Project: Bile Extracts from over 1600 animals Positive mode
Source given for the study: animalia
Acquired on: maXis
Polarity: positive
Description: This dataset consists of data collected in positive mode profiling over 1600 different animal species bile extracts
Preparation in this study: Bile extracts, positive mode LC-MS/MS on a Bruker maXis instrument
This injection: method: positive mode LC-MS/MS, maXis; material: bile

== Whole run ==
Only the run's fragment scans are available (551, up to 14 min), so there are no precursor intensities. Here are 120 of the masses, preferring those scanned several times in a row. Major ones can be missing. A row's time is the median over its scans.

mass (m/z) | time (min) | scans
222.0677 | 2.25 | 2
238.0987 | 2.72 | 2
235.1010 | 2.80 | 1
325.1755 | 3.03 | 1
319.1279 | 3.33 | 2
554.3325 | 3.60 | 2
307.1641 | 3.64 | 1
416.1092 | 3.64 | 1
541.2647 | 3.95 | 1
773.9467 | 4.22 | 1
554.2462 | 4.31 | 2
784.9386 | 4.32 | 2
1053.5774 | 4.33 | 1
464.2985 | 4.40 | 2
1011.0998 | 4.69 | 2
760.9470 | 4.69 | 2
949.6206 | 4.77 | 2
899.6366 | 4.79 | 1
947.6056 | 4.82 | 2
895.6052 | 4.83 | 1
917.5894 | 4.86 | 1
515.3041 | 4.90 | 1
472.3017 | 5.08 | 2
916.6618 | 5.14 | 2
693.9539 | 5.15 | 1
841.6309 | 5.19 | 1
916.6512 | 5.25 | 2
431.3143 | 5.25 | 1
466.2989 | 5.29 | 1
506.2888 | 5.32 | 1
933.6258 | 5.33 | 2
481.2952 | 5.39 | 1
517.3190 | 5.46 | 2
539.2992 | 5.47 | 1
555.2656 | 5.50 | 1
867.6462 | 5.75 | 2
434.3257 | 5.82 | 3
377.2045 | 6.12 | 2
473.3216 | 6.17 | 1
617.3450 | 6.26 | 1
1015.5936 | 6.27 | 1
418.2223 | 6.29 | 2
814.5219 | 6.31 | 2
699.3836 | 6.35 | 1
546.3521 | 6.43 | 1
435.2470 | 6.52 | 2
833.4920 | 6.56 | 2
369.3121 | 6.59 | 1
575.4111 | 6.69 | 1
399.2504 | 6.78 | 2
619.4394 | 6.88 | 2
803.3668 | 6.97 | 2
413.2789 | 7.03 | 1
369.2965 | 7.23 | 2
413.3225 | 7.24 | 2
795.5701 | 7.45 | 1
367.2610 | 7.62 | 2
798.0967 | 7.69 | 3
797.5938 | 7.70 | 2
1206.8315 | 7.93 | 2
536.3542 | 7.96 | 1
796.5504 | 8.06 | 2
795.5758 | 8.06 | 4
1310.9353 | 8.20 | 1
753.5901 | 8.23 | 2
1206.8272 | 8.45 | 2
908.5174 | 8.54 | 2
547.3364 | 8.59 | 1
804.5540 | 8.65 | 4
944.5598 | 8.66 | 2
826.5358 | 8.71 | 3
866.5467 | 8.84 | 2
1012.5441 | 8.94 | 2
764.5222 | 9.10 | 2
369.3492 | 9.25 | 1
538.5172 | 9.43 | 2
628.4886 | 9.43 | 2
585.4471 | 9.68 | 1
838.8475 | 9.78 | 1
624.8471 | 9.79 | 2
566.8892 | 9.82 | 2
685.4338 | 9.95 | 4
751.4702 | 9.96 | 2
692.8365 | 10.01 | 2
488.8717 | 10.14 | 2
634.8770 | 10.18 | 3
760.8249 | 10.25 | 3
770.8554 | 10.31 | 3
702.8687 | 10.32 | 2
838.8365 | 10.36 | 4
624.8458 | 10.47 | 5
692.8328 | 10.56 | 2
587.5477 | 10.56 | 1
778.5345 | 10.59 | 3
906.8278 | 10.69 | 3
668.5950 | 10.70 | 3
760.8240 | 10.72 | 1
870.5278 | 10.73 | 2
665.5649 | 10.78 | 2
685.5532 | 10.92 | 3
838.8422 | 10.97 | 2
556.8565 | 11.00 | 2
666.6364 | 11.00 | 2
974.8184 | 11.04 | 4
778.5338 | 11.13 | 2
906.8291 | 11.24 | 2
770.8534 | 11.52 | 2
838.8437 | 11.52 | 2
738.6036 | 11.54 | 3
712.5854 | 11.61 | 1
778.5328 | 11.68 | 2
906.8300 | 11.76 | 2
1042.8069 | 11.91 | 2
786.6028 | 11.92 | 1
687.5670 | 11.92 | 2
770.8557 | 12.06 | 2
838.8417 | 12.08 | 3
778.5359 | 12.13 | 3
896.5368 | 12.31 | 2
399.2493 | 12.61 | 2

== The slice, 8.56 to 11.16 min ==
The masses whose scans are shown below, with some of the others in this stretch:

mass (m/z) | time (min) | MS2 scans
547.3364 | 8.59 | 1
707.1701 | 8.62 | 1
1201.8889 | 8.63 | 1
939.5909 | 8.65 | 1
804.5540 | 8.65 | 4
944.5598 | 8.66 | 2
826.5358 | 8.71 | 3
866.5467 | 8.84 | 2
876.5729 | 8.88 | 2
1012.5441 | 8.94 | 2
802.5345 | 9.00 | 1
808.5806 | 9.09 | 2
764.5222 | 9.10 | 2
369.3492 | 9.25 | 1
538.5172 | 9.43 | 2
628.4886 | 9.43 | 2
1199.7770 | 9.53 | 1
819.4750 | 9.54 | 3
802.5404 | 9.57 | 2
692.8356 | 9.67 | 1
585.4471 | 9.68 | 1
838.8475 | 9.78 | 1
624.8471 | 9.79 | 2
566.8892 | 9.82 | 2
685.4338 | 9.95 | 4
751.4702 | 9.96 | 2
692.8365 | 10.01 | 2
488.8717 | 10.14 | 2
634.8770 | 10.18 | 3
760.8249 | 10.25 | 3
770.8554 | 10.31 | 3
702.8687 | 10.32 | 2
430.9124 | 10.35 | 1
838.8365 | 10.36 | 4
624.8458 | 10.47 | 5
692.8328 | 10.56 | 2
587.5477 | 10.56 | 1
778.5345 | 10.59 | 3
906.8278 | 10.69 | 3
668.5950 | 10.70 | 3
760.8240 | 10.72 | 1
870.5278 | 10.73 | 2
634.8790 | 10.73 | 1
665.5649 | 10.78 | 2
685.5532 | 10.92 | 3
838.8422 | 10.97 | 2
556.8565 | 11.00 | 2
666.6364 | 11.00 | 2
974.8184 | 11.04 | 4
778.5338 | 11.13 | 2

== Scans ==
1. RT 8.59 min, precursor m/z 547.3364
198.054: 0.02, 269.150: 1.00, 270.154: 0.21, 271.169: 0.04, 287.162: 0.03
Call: Candidate ion formulas, none certain: C30H47N2O7+, score 0.16. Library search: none.

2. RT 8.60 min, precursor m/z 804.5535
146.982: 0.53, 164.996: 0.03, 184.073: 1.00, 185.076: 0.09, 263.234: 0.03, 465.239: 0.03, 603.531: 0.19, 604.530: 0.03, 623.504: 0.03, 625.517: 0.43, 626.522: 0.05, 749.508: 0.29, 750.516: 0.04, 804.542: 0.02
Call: Best ion formula, uncertain: C46H79NO8P+. This scan alone may not settle the call.
Fragment ions:
- m/z 184.073 C5H15NO4P+
- m/z 603.531 C39H71O4+
- m/z 749.508 C43H74O8P+ loss of C3H5N
- m/z 804.542 precursor

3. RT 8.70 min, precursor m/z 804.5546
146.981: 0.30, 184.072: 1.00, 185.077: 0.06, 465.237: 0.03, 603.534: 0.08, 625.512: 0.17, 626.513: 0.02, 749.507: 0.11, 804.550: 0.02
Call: Probably PC 38:7, C46H78NO8P, as [M+H]+.
Fragment ions:
- m/z 184.072 C5H15NO4P+
- m/z 603.534 C39H71O4+
- m/z 749.507 C43H74O8P+ loss of C3H5N
- m/z 804.550 precursor

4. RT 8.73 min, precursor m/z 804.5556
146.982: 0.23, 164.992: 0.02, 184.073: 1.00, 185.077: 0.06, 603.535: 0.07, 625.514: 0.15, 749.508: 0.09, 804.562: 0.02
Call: Probably PC 38:7, C46H78NO8P, as [M+H]+.
Fragment ions:
- m/z 184.073 C5H15NO4P+
- m/z 603.535 C39H71O4+
- m/z 749.508 C43H74O8P+ loss of C3H5N

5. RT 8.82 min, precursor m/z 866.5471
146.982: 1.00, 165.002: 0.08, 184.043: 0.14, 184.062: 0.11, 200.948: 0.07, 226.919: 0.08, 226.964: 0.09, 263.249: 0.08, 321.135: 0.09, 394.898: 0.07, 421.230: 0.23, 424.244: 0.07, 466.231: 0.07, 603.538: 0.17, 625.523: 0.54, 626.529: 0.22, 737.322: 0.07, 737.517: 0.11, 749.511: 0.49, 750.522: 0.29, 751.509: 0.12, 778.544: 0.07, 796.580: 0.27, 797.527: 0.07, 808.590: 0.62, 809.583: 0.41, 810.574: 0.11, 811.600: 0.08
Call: Best ion formula, uncertain: C45H82NNaO11P+. This ion alone may not settle the call.
Fragment ions:
- m/z 146.982 C2H5NaO4P+
- m/z 165.002 C4H5O7+
- m/z 603.538 C39H71O4+

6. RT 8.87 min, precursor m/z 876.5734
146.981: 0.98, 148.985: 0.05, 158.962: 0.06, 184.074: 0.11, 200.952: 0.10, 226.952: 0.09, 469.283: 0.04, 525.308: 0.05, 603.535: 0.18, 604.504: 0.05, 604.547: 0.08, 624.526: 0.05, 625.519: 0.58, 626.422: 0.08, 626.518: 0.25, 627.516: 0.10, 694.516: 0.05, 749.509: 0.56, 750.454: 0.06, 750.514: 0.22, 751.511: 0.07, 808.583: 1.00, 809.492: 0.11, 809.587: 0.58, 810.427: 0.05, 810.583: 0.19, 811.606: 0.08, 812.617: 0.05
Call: Best ion formula, uncertain: C47H84NNaO10P+. This ion alone may not settle the call.
Fragment ions:
- m/z 146.981 C2H5NaO4P+

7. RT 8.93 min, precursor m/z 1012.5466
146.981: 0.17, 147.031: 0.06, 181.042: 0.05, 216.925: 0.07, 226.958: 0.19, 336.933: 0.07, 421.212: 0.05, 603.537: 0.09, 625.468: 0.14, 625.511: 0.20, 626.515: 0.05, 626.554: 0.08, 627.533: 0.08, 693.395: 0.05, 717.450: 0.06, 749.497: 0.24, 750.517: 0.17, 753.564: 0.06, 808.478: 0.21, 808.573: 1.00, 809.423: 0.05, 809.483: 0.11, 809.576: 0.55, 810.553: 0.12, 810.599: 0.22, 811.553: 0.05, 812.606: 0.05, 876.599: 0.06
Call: Best ion formula, uncertain: C53H84NNaO14P+.
Candidates for C53H84NO14P [M+Na]+, with the chance of each:
- 0.47 Ridaforolimus, COC1CC2CCC(C)C(O)(O2)C(=O)C(=O)N2CCCCC2C(=O)OC(C(C)CC2CCC(OP(C)(C)=O)C(OC)C2)CC(=O)C(C)C=C(C)C(O)C(OC)C(=O)C(C)CC(C)C=CC=CC=C1C
- 0.53 something else
Fragment ions:
- m/z 146.981 C2H5NaO4P+
- m/z 226.958 C4H4O9P+
- m/z 603.537 C39H71O4+
- m/z 810.599 C51H81NNaO5+
- m/z 876.599 C51H83NNaO9+

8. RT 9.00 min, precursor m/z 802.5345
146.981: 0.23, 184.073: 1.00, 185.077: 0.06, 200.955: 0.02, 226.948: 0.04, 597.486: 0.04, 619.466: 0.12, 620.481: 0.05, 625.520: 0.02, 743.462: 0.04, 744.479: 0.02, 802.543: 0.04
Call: The ion is C44H78NNaO8P+. Class: Glycerophospholipids.
Fragment ions:
- m/z 146.981 C2H5NaO4P+
- m/z 743.462 C41H69NaO8P+ loss of C3H9N

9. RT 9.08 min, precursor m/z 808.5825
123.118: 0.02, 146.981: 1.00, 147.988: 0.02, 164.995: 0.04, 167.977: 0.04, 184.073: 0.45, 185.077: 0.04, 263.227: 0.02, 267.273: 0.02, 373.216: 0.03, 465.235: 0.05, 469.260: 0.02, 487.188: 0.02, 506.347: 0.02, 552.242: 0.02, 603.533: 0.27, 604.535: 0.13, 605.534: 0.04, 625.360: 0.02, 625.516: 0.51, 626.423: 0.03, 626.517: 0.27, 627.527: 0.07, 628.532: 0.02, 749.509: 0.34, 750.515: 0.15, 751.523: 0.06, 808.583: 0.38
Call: The ion is C44H84NNaO8P+. Class: Glycerophospholipids.
Fragment ions:
- m/z 146.981 C2H5NaO4P+
- m/z 465.235 C23H39NaO6P+
- m/z 749.509 C41H75NaO8P+ loss of C3H9N
- m/z 751.523 C41H77NaO8P+ loss of C3H7N

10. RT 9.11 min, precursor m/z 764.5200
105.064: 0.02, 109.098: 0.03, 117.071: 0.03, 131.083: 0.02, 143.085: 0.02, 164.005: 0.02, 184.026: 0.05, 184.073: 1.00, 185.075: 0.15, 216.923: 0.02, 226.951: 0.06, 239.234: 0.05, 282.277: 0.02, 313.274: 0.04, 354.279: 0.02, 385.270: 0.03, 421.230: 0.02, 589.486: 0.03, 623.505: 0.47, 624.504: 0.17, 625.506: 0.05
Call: The ion is C43H75NO8P+. Class: Glycerophospholipids.
Fragment ions:
- m/z 184.073 C5H15NO4P+
- m/z 239.234 C16H31O+
- m/z 623.505 C41H67O4+
- m/z 624.504 C37H71NO4P+

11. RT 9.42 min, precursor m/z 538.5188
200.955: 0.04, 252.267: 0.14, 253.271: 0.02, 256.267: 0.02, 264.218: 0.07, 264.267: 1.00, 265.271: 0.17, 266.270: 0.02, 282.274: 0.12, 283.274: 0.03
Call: [M+H]+ of Cer 18:1;O2/16:0, C34H67NO3; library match, given at the level the spectrum supports. (ceramide).
Fragment ions:
- m/z 252.267 C17H34N+
- m/z 264.267 C18H34N+

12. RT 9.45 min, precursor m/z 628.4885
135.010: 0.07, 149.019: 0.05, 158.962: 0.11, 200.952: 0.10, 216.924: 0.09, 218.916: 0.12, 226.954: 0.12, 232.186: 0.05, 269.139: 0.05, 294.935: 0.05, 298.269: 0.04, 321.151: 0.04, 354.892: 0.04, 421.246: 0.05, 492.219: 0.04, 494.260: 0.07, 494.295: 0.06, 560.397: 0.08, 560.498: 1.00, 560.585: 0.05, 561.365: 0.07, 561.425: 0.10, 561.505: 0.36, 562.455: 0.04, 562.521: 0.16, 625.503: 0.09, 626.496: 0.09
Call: Best ion formula, uncertain: C37H67NNaO5+. This ion alone may not settle the call.

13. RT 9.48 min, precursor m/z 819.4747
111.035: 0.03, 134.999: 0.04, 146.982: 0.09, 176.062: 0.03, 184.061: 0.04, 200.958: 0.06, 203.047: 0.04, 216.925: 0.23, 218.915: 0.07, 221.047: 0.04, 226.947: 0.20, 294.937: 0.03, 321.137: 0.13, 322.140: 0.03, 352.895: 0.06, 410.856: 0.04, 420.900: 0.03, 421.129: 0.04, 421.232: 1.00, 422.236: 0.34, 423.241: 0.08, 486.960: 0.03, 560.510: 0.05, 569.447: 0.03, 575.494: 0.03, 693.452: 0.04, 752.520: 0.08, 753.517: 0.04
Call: Best ion formula, uncertain: C36H78NaO14P2+.

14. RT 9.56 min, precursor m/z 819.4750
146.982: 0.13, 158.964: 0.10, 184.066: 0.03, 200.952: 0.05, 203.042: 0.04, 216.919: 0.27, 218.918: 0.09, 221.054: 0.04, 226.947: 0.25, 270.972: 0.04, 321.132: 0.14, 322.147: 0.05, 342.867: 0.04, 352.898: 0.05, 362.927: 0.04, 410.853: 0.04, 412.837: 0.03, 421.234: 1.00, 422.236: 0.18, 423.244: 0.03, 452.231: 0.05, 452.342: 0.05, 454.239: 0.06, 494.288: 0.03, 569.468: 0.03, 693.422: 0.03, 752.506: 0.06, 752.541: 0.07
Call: Best ion formula, uncertain: C36H78NaO14P2+. This scan alone may not settle the call.

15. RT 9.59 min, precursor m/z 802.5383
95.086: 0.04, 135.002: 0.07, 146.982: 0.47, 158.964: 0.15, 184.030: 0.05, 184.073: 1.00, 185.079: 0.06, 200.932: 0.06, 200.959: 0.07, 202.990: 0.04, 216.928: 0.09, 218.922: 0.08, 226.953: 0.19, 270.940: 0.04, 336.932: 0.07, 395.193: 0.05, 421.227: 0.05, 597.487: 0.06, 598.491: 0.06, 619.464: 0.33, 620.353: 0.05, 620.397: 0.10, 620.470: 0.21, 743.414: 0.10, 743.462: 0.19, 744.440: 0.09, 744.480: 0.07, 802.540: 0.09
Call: Best ion formula, uncertain: C46H77NO8P+. Class: Glycerophospholipids.
Fragment ions:
- m/z 95.086 C7H11+
- m/z 146.982 C4H4O4P+
- m/z 184.073 C5H15NO4P+
- m/z 743.462 C43H68O8P+ loss of C3H9N
- m/z 802.540 precursor

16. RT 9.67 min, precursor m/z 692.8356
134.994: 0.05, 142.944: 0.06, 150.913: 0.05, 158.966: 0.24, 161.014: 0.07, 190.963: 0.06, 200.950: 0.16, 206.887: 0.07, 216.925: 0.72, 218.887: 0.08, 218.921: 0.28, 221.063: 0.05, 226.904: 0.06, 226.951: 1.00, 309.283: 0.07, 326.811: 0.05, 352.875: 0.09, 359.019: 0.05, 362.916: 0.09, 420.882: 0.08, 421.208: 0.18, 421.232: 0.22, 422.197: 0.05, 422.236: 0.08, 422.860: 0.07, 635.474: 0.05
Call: Likely inorganic or metal-containing ion.

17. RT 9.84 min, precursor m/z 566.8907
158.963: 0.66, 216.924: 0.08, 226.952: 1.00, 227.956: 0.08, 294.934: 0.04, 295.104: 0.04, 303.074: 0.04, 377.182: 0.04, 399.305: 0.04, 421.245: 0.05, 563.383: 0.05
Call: Likely salt cluster ion.

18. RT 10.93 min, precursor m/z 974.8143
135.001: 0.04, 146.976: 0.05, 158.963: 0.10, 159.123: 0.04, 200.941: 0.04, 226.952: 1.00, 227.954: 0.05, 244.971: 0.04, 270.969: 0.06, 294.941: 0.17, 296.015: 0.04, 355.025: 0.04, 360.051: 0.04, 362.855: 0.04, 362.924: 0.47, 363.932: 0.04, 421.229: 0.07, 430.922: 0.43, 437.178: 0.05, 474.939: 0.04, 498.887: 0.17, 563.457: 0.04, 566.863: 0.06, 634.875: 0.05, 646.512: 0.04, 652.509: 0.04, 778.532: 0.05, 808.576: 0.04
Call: Best ion formula, uncertain: C63H108NO6+. This scan alone may not settle the call. Some main peaks are unassigned, so the spectrum may be mixed.

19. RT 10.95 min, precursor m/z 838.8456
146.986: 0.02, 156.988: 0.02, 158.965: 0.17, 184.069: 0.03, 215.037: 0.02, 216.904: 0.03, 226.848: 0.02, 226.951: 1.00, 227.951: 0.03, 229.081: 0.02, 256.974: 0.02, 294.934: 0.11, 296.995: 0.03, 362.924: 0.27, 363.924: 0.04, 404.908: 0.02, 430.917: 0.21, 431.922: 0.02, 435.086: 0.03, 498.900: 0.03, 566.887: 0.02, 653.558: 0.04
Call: Reads as salt cluster ion (C12H8O20F6Na11+).

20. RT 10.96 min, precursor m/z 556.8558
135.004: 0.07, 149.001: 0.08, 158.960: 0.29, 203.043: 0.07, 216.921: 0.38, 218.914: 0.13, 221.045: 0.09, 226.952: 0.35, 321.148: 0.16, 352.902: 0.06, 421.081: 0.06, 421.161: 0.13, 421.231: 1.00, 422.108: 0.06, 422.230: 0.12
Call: Likely inorganic or metal-containing ion. This scan alone may not settle the call.

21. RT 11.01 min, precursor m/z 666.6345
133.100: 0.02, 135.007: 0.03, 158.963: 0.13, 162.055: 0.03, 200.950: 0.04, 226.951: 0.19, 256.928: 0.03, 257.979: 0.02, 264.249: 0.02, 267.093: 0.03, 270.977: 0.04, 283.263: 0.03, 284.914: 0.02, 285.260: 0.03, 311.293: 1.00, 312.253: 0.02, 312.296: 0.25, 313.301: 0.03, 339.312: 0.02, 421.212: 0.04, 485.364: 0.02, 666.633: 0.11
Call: Best ion formula, uncertain: C42H84NO4+. This scan alone may not settle the call.
Fragment ions:
- m/z 311.293 C20H39O2+
- m/z 666.633 precursor

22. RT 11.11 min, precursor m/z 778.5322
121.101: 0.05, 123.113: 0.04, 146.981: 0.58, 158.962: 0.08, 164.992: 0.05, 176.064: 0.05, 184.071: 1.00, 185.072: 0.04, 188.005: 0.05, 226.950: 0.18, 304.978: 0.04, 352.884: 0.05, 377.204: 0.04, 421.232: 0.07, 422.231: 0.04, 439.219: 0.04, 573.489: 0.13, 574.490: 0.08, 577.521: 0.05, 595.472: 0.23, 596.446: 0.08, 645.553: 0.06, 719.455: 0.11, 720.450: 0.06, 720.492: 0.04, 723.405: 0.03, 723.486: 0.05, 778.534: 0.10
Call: Ion C44H77NO8P+, likely [M+H]+ of C44H76NO8P; structure open. Class: Glycerophospholipids.
Fragment ions:
- m/z 121.101 C9H13+
- m/z 184.071 C5H15NO4P+
- m/z 573.489 C37H65O4+
- m/z 577.521 C37H69O4+
- m/z 719.455 C41H68O8P+ loss of C3H9N
- m/z 723.486 C41H72O8P+ loss of C3H5N
- m/z 778.534 precursor

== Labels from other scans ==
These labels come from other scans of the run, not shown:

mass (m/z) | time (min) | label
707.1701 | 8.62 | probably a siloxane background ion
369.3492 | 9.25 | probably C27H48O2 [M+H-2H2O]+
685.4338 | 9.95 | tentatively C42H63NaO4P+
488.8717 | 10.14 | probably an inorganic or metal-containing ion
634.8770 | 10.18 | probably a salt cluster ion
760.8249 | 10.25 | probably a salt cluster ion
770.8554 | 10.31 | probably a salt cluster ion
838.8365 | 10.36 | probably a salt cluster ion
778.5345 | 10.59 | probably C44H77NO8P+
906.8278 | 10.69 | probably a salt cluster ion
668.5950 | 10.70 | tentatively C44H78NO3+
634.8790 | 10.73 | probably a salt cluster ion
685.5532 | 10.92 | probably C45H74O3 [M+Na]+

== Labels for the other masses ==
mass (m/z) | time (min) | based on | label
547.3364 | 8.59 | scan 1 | no label
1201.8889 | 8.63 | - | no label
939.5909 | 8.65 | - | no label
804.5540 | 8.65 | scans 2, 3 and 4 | likely PC 38:7, C46H78NO8P [M+H]+
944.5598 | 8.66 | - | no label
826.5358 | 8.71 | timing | probably [M+Na]+ of the molecule that gives 804.5540 (likely PC 38:7)
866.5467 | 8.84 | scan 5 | tentatively C45H82NNaO11P+
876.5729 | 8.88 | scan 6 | tentatively C47H84NNaO10P+
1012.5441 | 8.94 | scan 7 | tentatively C53H84NNaO14P+
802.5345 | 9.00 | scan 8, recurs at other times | C44H78NNaO8P+ (perhaps background, or a peak's tail)
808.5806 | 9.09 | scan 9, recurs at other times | C44H84NNaO8P+ (perhaps background, or a peak's tail)
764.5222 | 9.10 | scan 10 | C43H75NO8P+
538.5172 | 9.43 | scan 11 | putatively Cer 18:1;O2/16:0, C34H67NO3 [M+H]+
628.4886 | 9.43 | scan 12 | tentatively C37H67NNaO5+
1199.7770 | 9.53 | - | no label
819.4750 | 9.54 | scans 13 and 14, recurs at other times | tentatively C36H78NaO14P2+ (perhaps background, or a peak's tail)
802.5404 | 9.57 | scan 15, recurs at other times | tentatively C46H77NO8P+ (perhaps background, or a peak's tail)
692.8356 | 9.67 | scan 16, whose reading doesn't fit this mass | no label
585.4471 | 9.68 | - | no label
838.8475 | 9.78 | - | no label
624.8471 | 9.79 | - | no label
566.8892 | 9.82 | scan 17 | probably a salt cluster ion
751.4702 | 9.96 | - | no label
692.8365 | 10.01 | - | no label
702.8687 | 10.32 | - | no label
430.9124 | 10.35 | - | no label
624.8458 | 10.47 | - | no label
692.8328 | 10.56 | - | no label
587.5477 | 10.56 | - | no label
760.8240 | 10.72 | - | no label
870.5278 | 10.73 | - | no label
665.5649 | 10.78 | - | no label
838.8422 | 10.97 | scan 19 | probably a salt cluster ion
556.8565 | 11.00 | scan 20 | probably an inorganic or metal-containing ion
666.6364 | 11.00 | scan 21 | tentatively C42H84NO4+
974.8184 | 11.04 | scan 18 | tentatively C63H108NO6+ (the spectrum may be mixed)
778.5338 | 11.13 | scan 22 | probably C44H76NO8P [M+H]+

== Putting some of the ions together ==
- At 8.65 min, 2 masses probably come from one molecule, likely PC 38:7 (C46H78NO8P): 804.5540 [M+H]+ and 826.5358 [M+Na]+.